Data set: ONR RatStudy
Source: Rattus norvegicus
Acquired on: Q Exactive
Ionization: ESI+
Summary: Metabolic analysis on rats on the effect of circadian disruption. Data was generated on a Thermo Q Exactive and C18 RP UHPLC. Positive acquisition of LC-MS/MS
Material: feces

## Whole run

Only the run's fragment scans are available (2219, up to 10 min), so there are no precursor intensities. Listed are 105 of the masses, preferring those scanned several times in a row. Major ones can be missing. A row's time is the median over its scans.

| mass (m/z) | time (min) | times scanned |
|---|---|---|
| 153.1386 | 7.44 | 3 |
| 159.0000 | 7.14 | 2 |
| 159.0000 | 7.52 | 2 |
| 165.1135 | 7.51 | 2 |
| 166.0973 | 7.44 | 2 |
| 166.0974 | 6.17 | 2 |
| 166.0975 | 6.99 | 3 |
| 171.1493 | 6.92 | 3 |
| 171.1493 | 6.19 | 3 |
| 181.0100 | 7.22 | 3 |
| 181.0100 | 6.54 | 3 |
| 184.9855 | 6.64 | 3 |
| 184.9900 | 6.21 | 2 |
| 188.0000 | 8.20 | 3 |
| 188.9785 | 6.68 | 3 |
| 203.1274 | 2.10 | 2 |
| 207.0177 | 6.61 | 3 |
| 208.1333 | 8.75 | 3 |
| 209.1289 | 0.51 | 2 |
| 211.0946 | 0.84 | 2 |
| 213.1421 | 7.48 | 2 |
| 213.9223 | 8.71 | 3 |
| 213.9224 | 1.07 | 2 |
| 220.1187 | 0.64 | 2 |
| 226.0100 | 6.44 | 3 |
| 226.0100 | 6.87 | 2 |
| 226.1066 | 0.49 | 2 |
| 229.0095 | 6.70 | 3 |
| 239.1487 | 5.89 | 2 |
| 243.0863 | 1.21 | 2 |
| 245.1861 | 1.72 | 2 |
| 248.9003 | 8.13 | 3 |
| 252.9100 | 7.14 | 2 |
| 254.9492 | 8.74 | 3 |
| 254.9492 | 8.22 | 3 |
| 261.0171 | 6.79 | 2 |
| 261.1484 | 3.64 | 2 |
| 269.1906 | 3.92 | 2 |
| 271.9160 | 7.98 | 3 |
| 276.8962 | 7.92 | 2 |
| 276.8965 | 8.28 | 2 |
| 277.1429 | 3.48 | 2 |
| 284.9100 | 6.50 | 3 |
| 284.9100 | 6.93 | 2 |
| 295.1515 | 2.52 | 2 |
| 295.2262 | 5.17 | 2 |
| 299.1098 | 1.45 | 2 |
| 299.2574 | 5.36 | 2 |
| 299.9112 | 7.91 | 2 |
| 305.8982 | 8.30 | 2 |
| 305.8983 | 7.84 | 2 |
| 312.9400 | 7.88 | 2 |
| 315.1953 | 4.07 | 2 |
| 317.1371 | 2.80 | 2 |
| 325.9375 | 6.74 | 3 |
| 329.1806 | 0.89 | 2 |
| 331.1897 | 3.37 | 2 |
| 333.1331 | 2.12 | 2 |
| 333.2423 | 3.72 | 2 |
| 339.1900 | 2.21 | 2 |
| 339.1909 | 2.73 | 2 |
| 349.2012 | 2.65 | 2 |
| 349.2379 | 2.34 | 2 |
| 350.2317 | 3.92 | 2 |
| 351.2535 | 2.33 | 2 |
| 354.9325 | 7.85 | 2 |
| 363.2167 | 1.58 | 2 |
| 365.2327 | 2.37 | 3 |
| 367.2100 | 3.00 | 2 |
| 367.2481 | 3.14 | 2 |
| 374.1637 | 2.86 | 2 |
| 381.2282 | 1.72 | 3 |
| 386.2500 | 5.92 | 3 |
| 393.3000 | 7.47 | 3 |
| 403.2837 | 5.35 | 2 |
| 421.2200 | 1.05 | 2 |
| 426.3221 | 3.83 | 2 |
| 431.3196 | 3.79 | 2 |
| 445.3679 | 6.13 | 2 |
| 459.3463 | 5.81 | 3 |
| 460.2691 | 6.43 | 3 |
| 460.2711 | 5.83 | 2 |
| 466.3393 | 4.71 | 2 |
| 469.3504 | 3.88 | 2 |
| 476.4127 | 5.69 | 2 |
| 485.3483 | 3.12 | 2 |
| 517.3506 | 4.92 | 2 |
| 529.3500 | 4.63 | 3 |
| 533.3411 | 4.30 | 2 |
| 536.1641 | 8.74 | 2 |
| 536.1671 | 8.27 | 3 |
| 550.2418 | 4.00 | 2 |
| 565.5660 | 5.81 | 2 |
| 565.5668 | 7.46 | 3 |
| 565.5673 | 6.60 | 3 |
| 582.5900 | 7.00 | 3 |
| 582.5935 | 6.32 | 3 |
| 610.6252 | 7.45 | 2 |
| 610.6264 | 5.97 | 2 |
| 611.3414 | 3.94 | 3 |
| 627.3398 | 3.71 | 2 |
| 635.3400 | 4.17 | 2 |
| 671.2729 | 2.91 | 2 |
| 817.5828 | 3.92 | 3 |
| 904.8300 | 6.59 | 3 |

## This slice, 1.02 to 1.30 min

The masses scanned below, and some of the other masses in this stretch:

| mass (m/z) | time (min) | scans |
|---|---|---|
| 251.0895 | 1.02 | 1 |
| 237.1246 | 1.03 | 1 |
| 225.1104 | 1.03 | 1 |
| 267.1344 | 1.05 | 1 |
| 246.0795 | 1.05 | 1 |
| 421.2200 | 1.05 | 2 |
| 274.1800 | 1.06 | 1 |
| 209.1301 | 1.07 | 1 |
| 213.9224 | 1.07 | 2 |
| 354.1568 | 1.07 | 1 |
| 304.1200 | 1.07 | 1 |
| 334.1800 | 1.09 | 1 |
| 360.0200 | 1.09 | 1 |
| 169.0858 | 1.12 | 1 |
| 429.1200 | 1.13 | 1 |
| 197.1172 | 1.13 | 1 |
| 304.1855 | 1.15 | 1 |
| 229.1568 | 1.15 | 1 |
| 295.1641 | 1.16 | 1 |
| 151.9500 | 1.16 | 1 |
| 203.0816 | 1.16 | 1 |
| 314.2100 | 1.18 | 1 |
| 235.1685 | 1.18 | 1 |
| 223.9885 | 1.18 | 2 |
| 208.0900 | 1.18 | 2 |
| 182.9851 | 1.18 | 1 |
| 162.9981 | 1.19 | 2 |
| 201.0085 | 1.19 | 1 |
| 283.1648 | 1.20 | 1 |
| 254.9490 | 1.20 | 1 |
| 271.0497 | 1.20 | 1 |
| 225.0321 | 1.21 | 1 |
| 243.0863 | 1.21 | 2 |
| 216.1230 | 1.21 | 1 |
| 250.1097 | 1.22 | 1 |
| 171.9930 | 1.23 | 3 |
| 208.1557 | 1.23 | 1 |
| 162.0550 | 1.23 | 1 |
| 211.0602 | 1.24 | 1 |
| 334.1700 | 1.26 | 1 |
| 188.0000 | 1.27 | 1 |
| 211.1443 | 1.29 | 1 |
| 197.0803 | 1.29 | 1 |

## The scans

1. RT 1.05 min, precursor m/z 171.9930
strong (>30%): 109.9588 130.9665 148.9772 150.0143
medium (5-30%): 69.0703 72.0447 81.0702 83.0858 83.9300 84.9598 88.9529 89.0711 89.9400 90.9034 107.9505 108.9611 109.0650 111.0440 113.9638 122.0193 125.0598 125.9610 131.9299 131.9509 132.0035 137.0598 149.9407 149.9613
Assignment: Likely inorganic or metal-containing ion. This scan alone may not settle the call. (p = 0.78)

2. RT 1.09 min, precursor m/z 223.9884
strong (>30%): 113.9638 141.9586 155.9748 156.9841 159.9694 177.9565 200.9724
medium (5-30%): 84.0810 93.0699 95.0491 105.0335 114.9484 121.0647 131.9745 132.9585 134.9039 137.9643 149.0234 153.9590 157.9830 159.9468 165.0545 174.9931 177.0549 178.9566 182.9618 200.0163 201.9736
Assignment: Likely inorganic or metal-containing ion. (p = 0.80)

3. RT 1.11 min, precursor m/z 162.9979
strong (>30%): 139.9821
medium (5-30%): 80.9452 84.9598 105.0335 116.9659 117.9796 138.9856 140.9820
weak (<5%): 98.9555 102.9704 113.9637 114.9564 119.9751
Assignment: Likely inorganic or metal-containing ion. (p = 0.80)

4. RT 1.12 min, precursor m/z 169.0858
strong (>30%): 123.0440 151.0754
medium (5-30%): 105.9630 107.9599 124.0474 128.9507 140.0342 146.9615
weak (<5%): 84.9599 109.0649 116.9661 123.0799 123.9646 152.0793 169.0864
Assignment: Ion C9H13O3+, likely [M+H]+ of C9H12O3; structure open. (p = 0.98).
Peak assignments:
  123.0440 = C7H7O2+ loss of C2H6O
  151.0754 = C9H11O2+ loss of H2O
  169.0864 = precursor

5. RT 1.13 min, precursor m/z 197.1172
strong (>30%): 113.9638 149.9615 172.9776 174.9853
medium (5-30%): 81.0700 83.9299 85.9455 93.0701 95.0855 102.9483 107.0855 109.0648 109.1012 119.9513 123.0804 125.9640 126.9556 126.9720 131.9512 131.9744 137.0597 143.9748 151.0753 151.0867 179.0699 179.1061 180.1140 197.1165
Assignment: Ion C11H17O3+, likely [M+H]+ of C11H16O3; structure open. Much of the strong signal is not assigned to this ion.

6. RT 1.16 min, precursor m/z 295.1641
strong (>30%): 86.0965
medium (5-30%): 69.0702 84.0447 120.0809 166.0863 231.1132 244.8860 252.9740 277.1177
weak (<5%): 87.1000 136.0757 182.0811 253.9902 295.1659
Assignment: Tentatively H-Leu-Tyr-OH, CC(C)CC(N)C(=O)NC(Cc1ccc(O)cc1)C(=O)O or a related isomer (C15H22N2O4, [M+H]+). (p = 0.53). Class: Carboxylic acids and derivatives.
Peak assignments:
  69.0702 = C5H9+
  84.0447 = C4H6NO+
  86.0965 = C5H12N+
  120.0809 = C8H10N+
  166.0863 = C9H12NO2+
  231.1132 = C13H15N2O2+
  295.1659 = precursor

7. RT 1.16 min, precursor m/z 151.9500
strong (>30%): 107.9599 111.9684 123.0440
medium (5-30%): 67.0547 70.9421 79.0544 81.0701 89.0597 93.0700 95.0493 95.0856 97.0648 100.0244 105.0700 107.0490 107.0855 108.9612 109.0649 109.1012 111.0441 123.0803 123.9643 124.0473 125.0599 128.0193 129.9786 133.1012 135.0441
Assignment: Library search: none. Formula: undetermined. Neutral losses: CO2 to 107.9599.

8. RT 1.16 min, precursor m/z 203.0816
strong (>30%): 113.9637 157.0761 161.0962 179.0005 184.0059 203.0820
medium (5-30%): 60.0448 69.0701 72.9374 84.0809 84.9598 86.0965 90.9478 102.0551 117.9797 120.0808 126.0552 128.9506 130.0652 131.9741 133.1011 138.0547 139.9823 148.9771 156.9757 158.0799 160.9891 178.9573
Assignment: Ion C11H11N2O2+, likely [M+H]+ of C11H10N2O2; structure open. Much of the strong signal is not assigned to this ion.

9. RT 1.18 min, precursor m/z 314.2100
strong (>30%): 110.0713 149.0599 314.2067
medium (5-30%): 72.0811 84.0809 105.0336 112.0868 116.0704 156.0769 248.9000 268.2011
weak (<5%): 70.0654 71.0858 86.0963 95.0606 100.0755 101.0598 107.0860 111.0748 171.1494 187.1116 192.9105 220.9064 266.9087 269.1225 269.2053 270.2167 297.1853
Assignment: Ion C15H28N3O4+, likely [M+H]+ of C15H27N3O4; structure open. (p = 0.71). Class: Carboxylic acids and derivatives.
Peak assignments:
  70.0654 = C4H8N+
  71.0858 = C5H11+
  72.0811 = C4H10N+
  84.0809 = C5H10N+
  86.0963 = C5H12N+
  95.0606 = C5H7N2+
  100.0755 = C5H10NO+
  101.0598 = C5H9O2+
  105.0336 = C7H5O+
  107.0860 = C8H11+
  110.0713 = C5H8N3+
  112.0868 = C5H10N3+
  116.0704 = C5H10NO2+
  149.0599 = C9H9O2+
  156.0769 = C6H10N3O2+
  171.1494 = C9H19N2O+
  187.1116 = C13H15O+
  268.2011 = C14H26N3O2+ loss of CH2O2
  270.2167 = C14H28N3O2+ loss of CO2
  314.2067 = precursor

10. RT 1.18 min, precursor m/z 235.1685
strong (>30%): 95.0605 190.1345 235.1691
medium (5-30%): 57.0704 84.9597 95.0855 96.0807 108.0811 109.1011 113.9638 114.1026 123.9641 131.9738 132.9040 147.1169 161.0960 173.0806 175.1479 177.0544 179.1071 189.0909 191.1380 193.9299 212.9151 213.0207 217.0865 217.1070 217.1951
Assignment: Ion formula C15H23O2+; adduct and structure open. This scan alone may not settle the call.

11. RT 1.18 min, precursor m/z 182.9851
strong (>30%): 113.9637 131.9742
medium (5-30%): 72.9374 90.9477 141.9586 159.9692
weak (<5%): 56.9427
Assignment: Likely inorganic or metal-containing ion. (p = 0.80)

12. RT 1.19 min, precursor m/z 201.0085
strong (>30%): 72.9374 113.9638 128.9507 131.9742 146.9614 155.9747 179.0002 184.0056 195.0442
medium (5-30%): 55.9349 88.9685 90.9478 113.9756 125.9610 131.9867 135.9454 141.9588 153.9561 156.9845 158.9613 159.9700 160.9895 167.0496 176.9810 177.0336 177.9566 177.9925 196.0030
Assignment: Likely inorganic or metal-containing ion. (p = 0.80)

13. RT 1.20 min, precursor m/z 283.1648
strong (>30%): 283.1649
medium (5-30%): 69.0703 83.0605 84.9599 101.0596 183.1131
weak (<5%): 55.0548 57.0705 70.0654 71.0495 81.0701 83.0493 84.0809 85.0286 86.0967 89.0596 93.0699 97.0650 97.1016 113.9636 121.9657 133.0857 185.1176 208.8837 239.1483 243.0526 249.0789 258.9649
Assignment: Best ion formula, uncertain: C14H23N2O4+. This scan alone may not settle the call. (p = 0.64).
Peak assignments:
  55.0548 = C4H7+
  57.0705 = C4H9+
  69.0703 = C5H9+
  70.0654 = C4H8N+
  71.0495 = C4H7O+
  81.0701 = C6H9+
  83.0493 = C5H7O+
  83.0605 = C4H7N2+
  84.0809 = C5H10N+
  85.0286 = C4H5O2+
  86.0967 = C5H12N+
  93.0699 = C7H9+
  97.0650 = C6H9O+
  97.1016 = C7H13+
  101.0596 = C5H9O2+
  183.1131 = C9H15N2O2+
  283.1649 = precursor

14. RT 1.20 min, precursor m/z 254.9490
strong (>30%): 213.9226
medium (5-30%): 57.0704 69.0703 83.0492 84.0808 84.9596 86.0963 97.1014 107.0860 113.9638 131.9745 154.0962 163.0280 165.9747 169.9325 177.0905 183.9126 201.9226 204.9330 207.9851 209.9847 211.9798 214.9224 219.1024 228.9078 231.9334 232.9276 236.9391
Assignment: Best ion formula, uncertain: C7H6Cl3N2O2+. (p = 0.72).
Peak assignments:
  84.9596 = CH3Cl2+
  169.9325 = C4H3Cl3N+ loss of C3H3NO2
  183.9126 = C4HCl3NO+ loss of C3H5NO
  201.9226 = C4H3Cl3NO2+ loss of C3H3N
  204.9330 = C3H4Cl3N2O2+ loss of C4H2
  213.9226 = C5H3Cl3NO2+ loss of C2H3N
  236.9391 = C7H4Cl3N2O+ loss of H2O

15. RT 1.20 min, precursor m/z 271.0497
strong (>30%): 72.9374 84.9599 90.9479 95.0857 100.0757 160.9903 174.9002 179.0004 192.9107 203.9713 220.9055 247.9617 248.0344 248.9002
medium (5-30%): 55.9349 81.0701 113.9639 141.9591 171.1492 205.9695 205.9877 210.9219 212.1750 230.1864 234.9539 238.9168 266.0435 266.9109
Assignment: Reads as iron adduct ion (FeC7H20N2O3Cl+). (p = 0.78)

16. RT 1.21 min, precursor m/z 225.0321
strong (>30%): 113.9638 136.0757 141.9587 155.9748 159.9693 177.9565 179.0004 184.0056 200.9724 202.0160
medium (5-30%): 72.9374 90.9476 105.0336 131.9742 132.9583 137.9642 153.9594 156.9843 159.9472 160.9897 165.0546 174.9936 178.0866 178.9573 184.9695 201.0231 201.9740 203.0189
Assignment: Reads as iron adduct ion (FeC8H13N2O2+). This scan alone may not settle the call. (p = 0.84)

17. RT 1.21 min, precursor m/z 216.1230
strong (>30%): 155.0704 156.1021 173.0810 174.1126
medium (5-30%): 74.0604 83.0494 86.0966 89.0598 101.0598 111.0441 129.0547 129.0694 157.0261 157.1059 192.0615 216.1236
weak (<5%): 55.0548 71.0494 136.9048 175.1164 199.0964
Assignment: Ion C10H18NO4+, likely [M+H]+ of C10H17NO4; structure open. (p = 0.86).
Peak assignments:
  74.0604 = C3H8NO+
  83.0494 = C5H7O+
  86.0966 = C5H12N+
  89.0598 = C4H9O2+
  101.0598 = C5H9O2+
  111.0441 = C6H7O2+
  129.0547 = C6H9O3+ loss of C4H9NO
  155.0704 = C8H11O3+ loss of C2H7NO
  156.1021 = C8H14NO2+ loss of C2H4O2
  173.0810 = C8H13O4+ loss of C2H5N
  174.1126 = C8H16NO3+ loss of C2H2O
  199.0964 = C10H15O4+ loss of NH3
  216.1236 = precursor

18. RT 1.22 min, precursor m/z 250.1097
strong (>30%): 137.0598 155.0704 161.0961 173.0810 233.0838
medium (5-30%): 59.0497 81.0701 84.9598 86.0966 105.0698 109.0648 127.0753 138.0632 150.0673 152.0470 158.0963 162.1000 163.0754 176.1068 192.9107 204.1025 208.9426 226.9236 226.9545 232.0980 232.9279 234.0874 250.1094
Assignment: Ion C10H20NO4S+, likely [M+NH4]+ of C10H16O4S; structure open. This scan alone may not settle the call. (p = 0.72).
Peak assignments:
  59.0497 = C3H7O+
  81.0701 = C6H9+
  105.0698 = C8H9+
  109.0648 = C7H9O+
  127.0753 = C7H11O2+
  137.0598 = C8H9O2+
  150.0673 = C9H10O2+•
  155.0704 = C8H11O3+
  163.0754 = C10H11O2+
  173.0810 = C8H13O4+ loss of C2H7NS
  233.0838 = C10H17O4S+ loss of NH3
  250.1094 = precursor

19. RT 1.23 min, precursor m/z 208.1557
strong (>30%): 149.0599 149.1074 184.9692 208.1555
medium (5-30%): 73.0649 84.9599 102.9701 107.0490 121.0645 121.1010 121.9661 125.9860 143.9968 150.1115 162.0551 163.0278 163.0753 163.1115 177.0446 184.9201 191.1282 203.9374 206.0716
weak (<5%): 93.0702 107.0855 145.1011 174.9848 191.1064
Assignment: Best ion formula, uncertain: C10H18N5+. This spectrum alone may not be enough to confirm it.

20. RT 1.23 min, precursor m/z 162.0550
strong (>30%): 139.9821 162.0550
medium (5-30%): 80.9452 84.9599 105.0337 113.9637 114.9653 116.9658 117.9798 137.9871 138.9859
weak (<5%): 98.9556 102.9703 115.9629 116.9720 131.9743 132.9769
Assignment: Best ion formula, uncertain: C9H8NO2+. Possibly formed in the source. Much of the strong signal is not assigned to this ion.

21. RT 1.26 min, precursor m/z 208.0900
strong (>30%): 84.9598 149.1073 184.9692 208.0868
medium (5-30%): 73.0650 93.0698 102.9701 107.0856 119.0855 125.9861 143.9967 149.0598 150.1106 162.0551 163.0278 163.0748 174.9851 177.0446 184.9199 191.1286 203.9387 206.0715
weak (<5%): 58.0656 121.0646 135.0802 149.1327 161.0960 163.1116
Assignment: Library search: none. Formula: undetermined. Fragments with one fitting formula: 149.1073 C9H13N2+, 119.0855 C9H11+, 107.0856 C8H11+, 93.0698 C7H9+.

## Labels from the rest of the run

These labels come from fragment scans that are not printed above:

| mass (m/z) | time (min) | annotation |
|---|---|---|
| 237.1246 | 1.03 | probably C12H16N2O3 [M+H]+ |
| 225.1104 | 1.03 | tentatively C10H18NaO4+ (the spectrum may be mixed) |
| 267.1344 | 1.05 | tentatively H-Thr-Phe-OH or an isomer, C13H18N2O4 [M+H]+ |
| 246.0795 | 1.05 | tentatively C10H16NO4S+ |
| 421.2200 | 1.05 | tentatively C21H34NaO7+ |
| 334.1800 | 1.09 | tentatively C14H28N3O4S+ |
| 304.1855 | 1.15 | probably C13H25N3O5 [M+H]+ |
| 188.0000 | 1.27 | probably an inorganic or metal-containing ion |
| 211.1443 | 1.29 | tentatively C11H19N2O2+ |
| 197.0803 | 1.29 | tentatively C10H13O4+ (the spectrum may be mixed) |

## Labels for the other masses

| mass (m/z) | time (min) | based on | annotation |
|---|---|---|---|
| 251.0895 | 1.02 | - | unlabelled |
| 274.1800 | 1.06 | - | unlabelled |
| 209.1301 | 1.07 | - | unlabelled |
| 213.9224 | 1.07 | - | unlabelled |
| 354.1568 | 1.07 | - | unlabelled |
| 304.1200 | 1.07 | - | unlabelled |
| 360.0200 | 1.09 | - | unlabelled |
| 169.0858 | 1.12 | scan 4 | probably C9H12O3 [M+H]+ |
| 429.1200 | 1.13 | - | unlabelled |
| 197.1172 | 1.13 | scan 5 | probably C11H16O3 [M+H]+ (the spectrum may be mixed) |
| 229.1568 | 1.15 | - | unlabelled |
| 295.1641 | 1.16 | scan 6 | tentatively H-Leu-Tyr-OH or an isomer, C15H22N2O4 [M+H]+ |
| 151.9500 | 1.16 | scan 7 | unlabelled |
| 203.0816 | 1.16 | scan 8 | probably C11H10N2O2 [M+H]+ (the spectrum may be mixed) |
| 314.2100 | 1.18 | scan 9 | probably C15H27N3O4 [M+H]+ |
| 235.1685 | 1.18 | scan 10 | probably C15H23O2+ |
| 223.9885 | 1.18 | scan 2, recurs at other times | probably an inorganic or metal-containing ion (perhaps background, or a peak's tail) |
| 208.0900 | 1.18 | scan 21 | unlabelled |
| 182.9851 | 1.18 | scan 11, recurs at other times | probably an inorganic or metal-containing ion (perhaps background, or a peak's tail) |
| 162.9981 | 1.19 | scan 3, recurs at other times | probably an inorganic or metal-containing ion (perhaps background, or a peak's tail) |
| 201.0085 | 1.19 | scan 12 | probably an inorganic or metal-containing ion |
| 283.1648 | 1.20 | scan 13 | tentatively C14H23N2O4+ |
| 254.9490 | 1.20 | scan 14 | tentatively C7H6Cl3N2O2+ |
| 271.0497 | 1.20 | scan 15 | probably an iron adduct ion |
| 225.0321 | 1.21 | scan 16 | probably an iron adduct ion |
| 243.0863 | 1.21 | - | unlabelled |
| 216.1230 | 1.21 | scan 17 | probably C10H17NO4 [M+H]+ |
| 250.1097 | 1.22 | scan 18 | probably C10H16O4S [M+NH4]+ |
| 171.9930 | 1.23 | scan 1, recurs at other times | probably an inorganic or metal-containing ion (perhaps background, or a peak's tail) |
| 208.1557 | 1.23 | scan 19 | tentatively C10H18N5+ |
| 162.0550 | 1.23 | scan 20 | tentatively C9H8NO2+ (the spectrum may be mixed) |
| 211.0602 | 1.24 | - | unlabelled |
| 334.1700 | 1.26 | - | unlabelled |